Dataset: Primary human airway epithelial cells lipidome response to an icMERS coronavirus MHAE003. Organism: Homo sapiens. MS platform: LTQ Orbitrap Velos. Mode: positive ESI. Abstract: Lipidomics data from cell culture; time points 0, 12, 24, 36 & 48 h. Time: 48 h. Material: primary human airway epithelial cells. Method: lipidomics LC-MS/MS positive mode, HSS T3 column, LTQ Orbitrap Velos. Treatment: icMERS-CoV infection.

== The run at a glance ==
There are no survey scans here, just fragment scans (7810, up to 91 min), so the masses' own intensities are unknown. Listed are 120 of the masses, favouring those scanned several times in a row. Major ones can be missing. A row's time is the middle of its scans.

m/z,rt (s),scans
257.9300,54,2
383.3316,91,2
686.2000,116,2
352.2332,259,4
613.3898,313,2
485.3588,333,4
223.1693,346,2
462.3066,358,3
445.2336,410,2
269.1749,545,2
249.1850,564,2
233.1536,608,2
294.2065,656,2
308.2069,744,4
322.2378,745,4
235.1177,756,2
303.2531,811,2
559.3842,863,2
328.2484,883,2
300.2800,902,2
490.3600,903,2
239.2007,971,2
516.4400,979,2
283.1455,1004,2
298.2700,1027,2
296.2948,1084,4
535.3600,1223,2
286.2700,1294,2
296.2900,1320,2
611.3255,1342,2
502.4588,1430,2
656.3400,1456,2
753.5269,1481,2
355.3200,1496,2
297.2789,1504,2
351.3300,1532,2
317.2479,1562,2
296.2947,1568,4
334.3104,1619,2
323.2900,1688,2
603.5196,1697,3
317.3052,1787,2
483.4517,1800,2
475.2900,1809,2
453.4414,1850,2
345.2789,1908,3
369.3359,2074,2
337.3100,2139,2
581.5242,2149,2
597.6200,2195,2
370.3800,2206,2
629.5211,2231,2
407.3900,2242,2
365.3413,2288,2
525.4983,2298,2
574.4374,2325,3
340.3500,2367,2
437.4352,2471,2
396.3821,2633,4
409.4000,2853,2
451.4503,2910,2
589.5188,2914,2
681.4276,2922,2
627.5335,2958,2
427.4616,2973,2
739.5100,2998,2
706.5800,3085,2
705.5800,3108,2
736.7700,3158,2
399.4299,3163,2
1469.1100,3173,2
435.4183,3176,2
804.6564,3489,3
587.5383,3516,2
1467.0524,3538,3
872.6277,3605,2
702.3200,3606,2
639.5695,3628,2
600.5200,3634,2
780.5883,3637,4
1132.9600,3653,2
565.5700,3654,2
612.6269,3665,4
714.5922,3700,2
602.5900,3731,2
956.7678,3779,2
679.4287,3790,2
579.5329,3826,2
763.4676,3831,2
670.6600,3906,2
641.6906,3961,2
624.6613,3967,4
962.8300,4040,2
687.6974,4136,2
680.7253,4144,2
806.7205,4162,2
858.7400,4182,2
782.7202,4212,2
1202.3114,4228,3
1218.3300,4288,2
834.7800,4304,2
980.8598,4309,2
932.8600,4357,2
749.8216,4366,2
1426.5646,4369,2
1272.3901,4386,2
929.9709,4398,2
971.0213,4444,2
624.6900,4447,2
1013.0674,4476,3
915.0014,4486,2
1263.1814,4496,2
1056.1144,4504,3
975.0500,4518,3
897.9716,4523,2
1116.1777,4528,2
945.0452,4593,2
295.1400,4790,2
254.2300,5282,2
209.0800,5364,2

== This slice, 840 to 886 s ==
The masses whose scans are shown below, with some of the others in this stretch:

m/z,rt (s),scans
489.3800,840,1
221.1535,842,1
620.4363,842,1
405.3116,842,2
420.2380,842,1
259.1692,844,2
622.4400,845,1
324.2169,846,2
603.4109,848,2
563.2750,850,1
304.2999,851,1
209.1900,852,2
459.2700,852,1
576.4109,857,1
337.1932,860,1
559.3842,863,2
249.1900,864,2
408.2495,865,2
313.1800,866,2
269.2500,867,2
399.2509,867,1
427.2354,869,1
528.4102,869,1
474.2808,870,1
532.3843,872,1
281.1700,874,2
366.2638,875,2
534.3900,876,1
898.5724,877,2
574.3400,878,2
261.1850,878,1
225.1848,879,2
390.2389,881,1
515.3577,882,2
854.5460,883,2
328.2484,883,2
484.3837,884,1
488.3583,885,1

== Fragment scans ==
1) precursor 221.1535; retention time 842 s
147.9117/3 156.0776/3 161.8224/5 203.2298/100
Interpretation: Ion formula probably C14H21O2+. This scan alone may not settle the call. Much of the strong signal is not assigned to this ion.

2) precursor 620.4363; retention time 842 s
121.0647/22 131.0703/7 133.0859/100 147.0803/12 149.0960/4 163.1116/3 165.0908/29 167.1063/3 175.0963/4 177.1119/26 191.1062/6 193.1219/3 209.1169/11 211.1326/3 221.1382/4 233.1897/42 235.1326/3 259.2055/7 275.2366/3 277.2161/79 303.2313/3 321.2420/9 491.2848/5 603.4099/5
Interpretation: C32H62NO10+; most likely C32H58O10 as [M+NH4]+. No structure assigned. Confidence 1.00. Class: Benzene and substituted derivatives.
Peak assignments: 603.4099 C32H59O10+ (NH3 lost); 491.2848 C24H43O10+ (C8H19N lost); 321.2420 C20H33O3+; 277.2161 C18H29O2+; 259.2055 C18H27O+; 233.1897 C16H25O+; 209.1169 C12H17O3+; 191.1062 C12H15O2+; 177.1119 C8H17O4+; 175.0963 C8H15O4+; 165.0908 C10H13O2+; 149.0960 C10H13O+; 147.0803 C10H11O+; 133.0859 C6H13O3+; 131.0703 C6H11O3+; 121.0647 C8H9O+
Possible structures for C32H58O10 [M+NH4]+ (probability): Igepal CA, CC(C)(C)CC(C)(C)c1ccc(OCCOCCOCCOCCOCCOCCOCCOCCOCCO)cc1 44%; CCCCCCCCc1ccc(OCCOCCOCCOCCOCCOCCOCCOCCOCCO)cc1 14%; not listed 42%

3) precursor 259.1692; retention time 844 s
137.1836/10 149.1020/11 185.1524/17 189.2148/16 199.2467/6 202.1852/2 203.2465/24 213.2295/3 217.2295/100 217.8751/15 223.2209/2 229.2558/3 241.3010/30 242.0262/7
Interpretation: The ion is C17H23O2+. This scan alone may not settle the call. Much of the strong signal is not assigned to this ion.

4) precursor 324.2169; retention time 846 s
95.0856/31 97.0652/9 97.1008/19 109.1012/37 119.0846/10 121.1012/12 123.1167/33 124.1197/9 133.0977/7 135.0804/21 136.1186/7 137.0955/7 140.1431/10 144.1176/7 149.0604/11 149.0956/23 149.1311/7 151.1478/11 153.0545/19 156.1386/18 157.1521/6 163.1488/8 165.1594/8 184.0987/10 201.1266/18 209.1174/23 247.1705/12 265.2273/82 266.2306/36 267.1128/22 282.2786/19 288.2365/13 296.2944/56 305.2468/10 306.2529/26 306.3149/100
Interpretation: Ion formula probably C18H30NO4+. This scan alone may not settle the call.

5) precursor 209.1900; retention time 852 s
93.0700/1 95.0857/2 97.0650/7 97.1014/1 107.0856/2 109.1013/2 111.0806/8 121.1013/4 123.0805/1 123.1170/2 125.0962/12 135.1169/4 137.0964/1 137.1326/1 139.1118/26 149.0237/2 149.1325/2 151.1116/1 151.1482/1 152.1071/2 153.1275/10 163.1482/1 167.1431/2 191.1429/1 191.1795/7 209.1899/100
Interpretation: The ion is C14H25O+. Confidence 1.00.
Peak assignments: 209.1899 C14H25O+ (precursor); 191.1795 C14H23+ (H2O lost); 167.1431 C11H19O+ (C3H6 lost); 153.1275 C10H17O+ (C4H8 lost); 149.1325 C11H17+ (C3H8O lost); 139.1118 C9H15O+ (C5H10 lost); 137.1326 C10H17+ (C4H8O lost); 135.1169 C10H15+ (C4H10O lost); 125.0962 C8H13O+ (C6H12 lost); 123.1170 C9H15+ (C5H10O lost); 121.1013 C9H13+ (C5H12O lost); 111.0806 C7H11O+ (C7H14 lost); 109.1013 C8H13+ (C6H12O lost); 107.0856 C8H11+ (C6H14O lost); 97.0650 C6H9O+ (C8H16 lost); 95.0857 C7H11+ (C7H14O lost); 93.0700 C7H9+ (C7H16O lost)

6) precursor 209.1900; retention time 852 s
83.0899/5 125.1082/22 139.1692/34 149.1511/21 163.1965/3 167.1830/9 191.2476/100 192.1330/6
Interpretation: The ion is C14H25O+. This scan alone may not settle the call. Much of the strong signal is not assigned to this ion.

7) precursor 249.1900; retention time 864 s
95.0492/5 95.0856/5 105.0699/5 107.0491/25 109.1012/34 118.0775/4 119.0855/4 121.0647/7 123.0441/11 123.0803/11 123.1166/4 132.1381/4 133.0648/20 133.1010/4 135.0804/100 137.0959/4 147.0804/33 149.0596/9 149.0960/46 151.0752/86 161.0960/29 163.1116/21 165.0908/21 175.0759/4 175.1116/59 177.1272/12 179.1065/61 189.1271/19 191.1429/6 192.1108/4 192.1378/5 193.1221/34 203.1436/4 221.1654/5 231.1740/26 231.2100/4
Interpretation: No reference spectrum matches. No formula scored well.

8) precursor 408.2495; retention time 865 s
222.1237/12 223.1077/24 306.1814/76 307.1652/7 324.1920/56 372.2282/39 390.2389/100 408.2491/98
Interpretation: Ion formula probably C21H34N3O5+. Confidence 0.83.
Peak assignments: 408.2491 C21H34N3O5+ (precursor); 390.2389 C21H32N3O4+ (H2O lost); 372.2282 C21H30N3O3+ (2 H2O lost); 324.1920 C16H26N3O4+ (C5H8O lost); 307.1652 C16H23N2O4+ (C5H11NO lost); 306.1814 C16H24N3O3+ (C5H10O2 lost); 223.1077 C11H15N2O3+ (C10H19NO2 lost); 222.1237 C11H16N3O2+ (C10H18O3 lost)

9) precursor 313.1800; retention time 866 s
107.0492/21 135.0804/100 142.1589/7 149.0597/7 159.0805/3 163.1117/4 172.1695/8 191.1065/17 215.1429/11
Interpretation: C20H25O3+; most likely C20H24O3 as [M+H]+. No structure assigned. Confidence 0.85.
Peak assignments: 215.1429 C15H19O+ (C5H6O2 lost); 191.1065 C12H15O2+ (C8H10O lost); 149.0597 C9H9O2+ (C11H16O lost); 135.0804 C9H11O+ (C11H14O2 lost); 107.0492 C7H7O+
Possible structures for C20H24O3 [M+H]+ (probability): 2-[[4-[2-(4-ethoxyphenyl)propan-2-yl]phenoxy]methyl]oxirane, CCOc1ccc(C(C)(C)c2ccc(OCC3CO3)cc2)cc1 22%; COc1ccc(C(C)(C)c2ccc(OC(C)=O)c(C)c2)cc1C 6%; CCOc1ccc(C(C(=O)CC)c2ccc(OCC)cc2)cc1 (in silico) 4%; not listed 68%

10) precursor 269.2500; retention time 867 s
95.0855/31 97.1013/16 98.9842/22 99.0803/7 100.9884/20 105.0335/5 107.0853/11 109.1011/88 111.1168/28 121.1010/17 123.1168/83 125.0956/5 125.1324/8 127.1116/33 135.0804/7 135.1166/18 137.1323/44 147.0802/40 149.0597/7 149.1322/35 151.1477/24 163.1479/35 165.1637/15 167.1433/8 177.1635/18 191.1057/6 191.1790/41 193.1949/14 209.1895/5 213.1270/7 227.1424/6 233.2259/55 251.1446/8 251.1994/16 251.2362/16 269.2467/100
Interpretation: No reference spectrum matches. No formula scored well.

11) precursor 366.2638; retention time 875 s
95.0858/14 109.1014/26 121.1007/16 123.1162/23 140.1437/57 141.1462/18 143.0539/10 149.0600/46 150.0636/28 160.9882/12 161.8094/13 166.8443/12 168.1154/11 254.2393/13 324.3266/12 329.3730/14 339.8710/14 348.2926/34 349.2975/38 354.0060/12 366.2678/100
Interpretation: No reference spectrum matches. No formula scored well. Small ions: 140.1437 C9H18N+, 123.1162 C9H15+, 121.1007 C9H13+, 109.1014 C8H13+, 95.0858 C7H11+.

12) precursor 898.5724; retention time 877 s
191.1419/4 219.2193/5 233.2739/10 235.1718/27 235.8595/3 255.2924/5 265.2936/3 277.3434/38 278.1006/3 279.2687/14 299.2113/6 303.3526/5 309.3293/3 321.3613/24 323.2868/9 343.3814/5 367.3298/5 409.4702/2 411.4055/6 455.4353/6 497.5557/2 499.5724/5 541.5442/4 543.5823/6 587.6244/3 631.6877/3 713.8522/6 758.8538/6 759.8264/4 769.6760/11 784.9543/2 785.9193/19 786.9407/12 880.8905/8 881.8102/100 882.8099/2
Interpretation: The ion is C44H84NO17+. This scan alone may not settle the call. Much of the strong signal is not assigned to this ion.

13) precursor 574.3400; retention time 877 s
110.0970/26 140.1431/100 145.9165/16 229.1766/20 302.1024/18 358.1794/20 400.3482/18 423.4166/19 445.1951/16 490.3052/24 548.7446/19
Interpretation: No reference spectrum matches. No formula scored well. Small ions: 140.1431 C9H18N+, 110.0970 C7H12N+.

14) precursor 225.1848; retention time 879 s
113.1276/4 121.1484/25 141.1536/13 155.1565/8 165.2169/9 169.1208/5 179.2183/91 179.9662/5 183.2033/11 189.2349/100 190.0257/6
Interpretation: The ion is C14H25O2+. This scan alone may not settle the call. Much of the strong signal is not assigned to this ion.

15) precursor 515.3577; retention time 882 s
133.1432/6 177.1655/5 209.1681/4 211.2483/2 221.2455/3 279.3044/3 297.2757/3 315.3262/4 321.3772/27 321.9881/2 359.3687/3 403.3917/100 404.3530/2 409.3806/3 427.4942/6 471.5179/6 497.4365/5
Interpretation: The ion is C28H51O8+. This scan alone may not settle the call. Much of the strong signal is not assigned to this ion.

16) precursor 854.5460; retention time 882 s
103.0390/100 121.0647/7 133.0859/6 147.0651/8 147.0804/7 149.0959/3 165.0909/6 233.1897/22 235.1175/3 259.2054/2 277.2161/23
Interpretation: [M+NH4]+ of C42H76O16; a weak lead is CCCCCCCCc1ccc(OCCOCCOCCOCCOCCOCCOCCOCCOCCOCCOCCOCCOCCOCC(=O)O)cc1 or something close to it. Confidence 0.51.
Peak assignments: 277.2161 C18H29O2+; 233.1897 C16H25O+; 165.0909 C10H13O2+; 147.0804 C10H11O+; 147.0651 C6H11O4+; 133.0859 C6H13O3+; 121.0647 C8H9O+; 103.0390 C4H7O3+

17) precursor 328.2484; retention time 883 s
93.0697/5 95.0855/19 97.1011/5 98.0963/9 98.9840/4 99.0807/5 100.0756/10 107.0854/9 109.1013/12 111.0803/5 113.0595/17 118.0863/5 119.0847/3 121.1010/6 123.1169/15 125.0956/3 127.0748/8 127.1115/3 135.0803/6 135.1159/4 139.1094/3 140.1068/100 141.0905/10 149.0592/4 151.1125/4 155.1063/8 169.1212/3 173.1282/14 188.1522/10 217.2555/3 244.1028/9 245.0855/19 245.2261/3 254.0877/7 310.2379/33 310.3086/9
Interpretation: Ion formula probably C18H34NO4+. Confidence 0.64.
Peak assignments: 310.2379 C18H32NO3+ (H2O lost); 155.1063 C9H15O2+ (C9H19NO2 lost); 141.0905 C8H13O2+ (C10H21NO2 lost); 140.1068 C8H14NO+ (C10H20O3 lost); 135.0803 C9H11O+; 127.0748 C7H11O2+; 123.1169 C9H15+; 121.1010 C9H13+; 118.0863 C5H12NO2+; 113.0595 C6H9O2+; 111.0803 C7H11O+; 109.1013 C8H13+; 107.0854 C8H11+; 100.0756 C5H10NO+; 99.0807 C6H11O+; 98.0963 C6H12N+; 97.1011 C7H13+; 95.0855 C7H11+; 93.0697 C7H9+

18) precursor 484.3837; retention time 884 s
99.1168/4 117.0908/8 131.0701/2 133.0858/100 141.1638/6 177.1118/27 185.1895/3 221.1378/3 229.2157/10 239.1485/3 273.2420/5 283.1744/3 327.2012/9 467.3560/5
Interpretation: [M+NH4]+ of C24H50O8; a weak lead is CCCCCCCCCCOCCOCCOCCOCCOCCOCCOCCO or something close to it. Confidence 0.56. Class: Organooxygen compounds.
Peak assignments: 467.3560 C24H51O8+ (NH3 lost); 327.2012 C14H31O8+ (C10H23N lost); 229.2157 C14H29O2+; 177.1118 C8H17O4+; 141.1638 C10H21+; 133.0858 C6H13O3+; 117.0908 C6H13O2+

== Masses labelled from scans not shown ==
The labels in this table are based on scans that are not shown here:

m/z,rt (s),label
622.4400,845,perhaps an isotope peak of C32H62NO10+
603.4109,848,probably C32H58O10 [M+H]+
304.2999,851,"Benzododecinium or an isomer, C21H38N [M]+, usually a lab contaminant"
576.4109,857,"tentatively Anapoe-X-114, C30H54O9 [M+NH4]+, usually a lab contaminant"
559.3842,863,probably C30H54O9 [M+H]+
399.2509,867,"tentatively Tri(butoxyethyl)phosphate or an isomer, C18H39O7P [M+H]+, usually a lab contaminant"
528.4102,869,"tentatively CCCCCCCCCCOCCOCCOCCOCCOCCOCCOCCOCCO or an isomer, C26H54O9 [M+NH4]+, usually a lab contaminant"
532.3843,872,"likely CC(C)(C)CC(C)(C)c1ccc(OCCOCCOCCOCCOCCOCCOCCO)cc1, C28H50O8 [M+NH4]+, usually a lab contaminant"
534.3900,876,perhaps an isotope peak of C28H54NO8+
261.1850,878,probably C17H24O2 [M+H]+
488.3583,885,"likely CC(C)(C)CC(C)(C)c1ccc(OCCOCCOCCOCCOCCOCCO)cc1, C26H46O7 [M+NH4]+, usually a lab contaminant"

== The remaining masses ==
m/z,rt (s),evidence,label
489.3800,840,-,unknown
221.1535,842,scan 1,tentatively C14H21O2+ (the spectrum may be mixed)
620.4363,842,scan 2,probably C32H58O10 [M+NH4]+
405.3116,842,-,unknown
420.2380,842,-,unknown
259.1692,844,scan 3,probably C17H23O2+ (the spectrum may be mixed)
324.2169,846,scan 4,tentatively C18H30NO4+
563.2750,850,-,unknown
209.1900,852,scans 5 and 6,C14H25O+
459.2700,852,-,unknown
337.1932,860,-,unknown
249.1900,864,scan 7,unknown
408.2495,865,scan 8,tentatively C21H34N3O5+
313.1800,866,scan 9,probably C20H24O3 [M+H]+
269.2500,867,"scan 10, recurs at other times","unknown (perhaps background, or a peak's tail)"
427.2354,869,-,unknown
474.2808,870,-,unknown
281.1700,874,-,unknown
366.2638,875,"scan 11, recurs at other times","unknown (perhaps background, or a peak's tail)"
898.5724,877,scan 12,probably C44H84NO17+ (the spectrum may be mixed)
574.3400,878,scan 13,unknown
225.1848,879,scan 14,probably C14H25O2+ (the spectrum may be mixed)
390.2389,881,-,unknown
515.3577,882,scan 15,probably C28H51O8+ (the spectrum may be mixed)
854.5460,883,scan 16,"tentatively CCCCCCCCc1ccc(OCCOCCOCCOCCOCCOCCOCCOCCOCCOCCOCCOCCOCCOCC(=O)O)cc1 or an isomer, C42H76O16 [M+NH4]+, usually a lab contaminant"
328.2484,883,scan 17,tentatively C18H34NO4+
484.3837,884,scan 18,"tentatively CCCCCCCCCCOCCOCCOCCOCCOCCOCCOCCO or an isomer, C24H50O8 [M+NH4]+, usually a lab contaminant"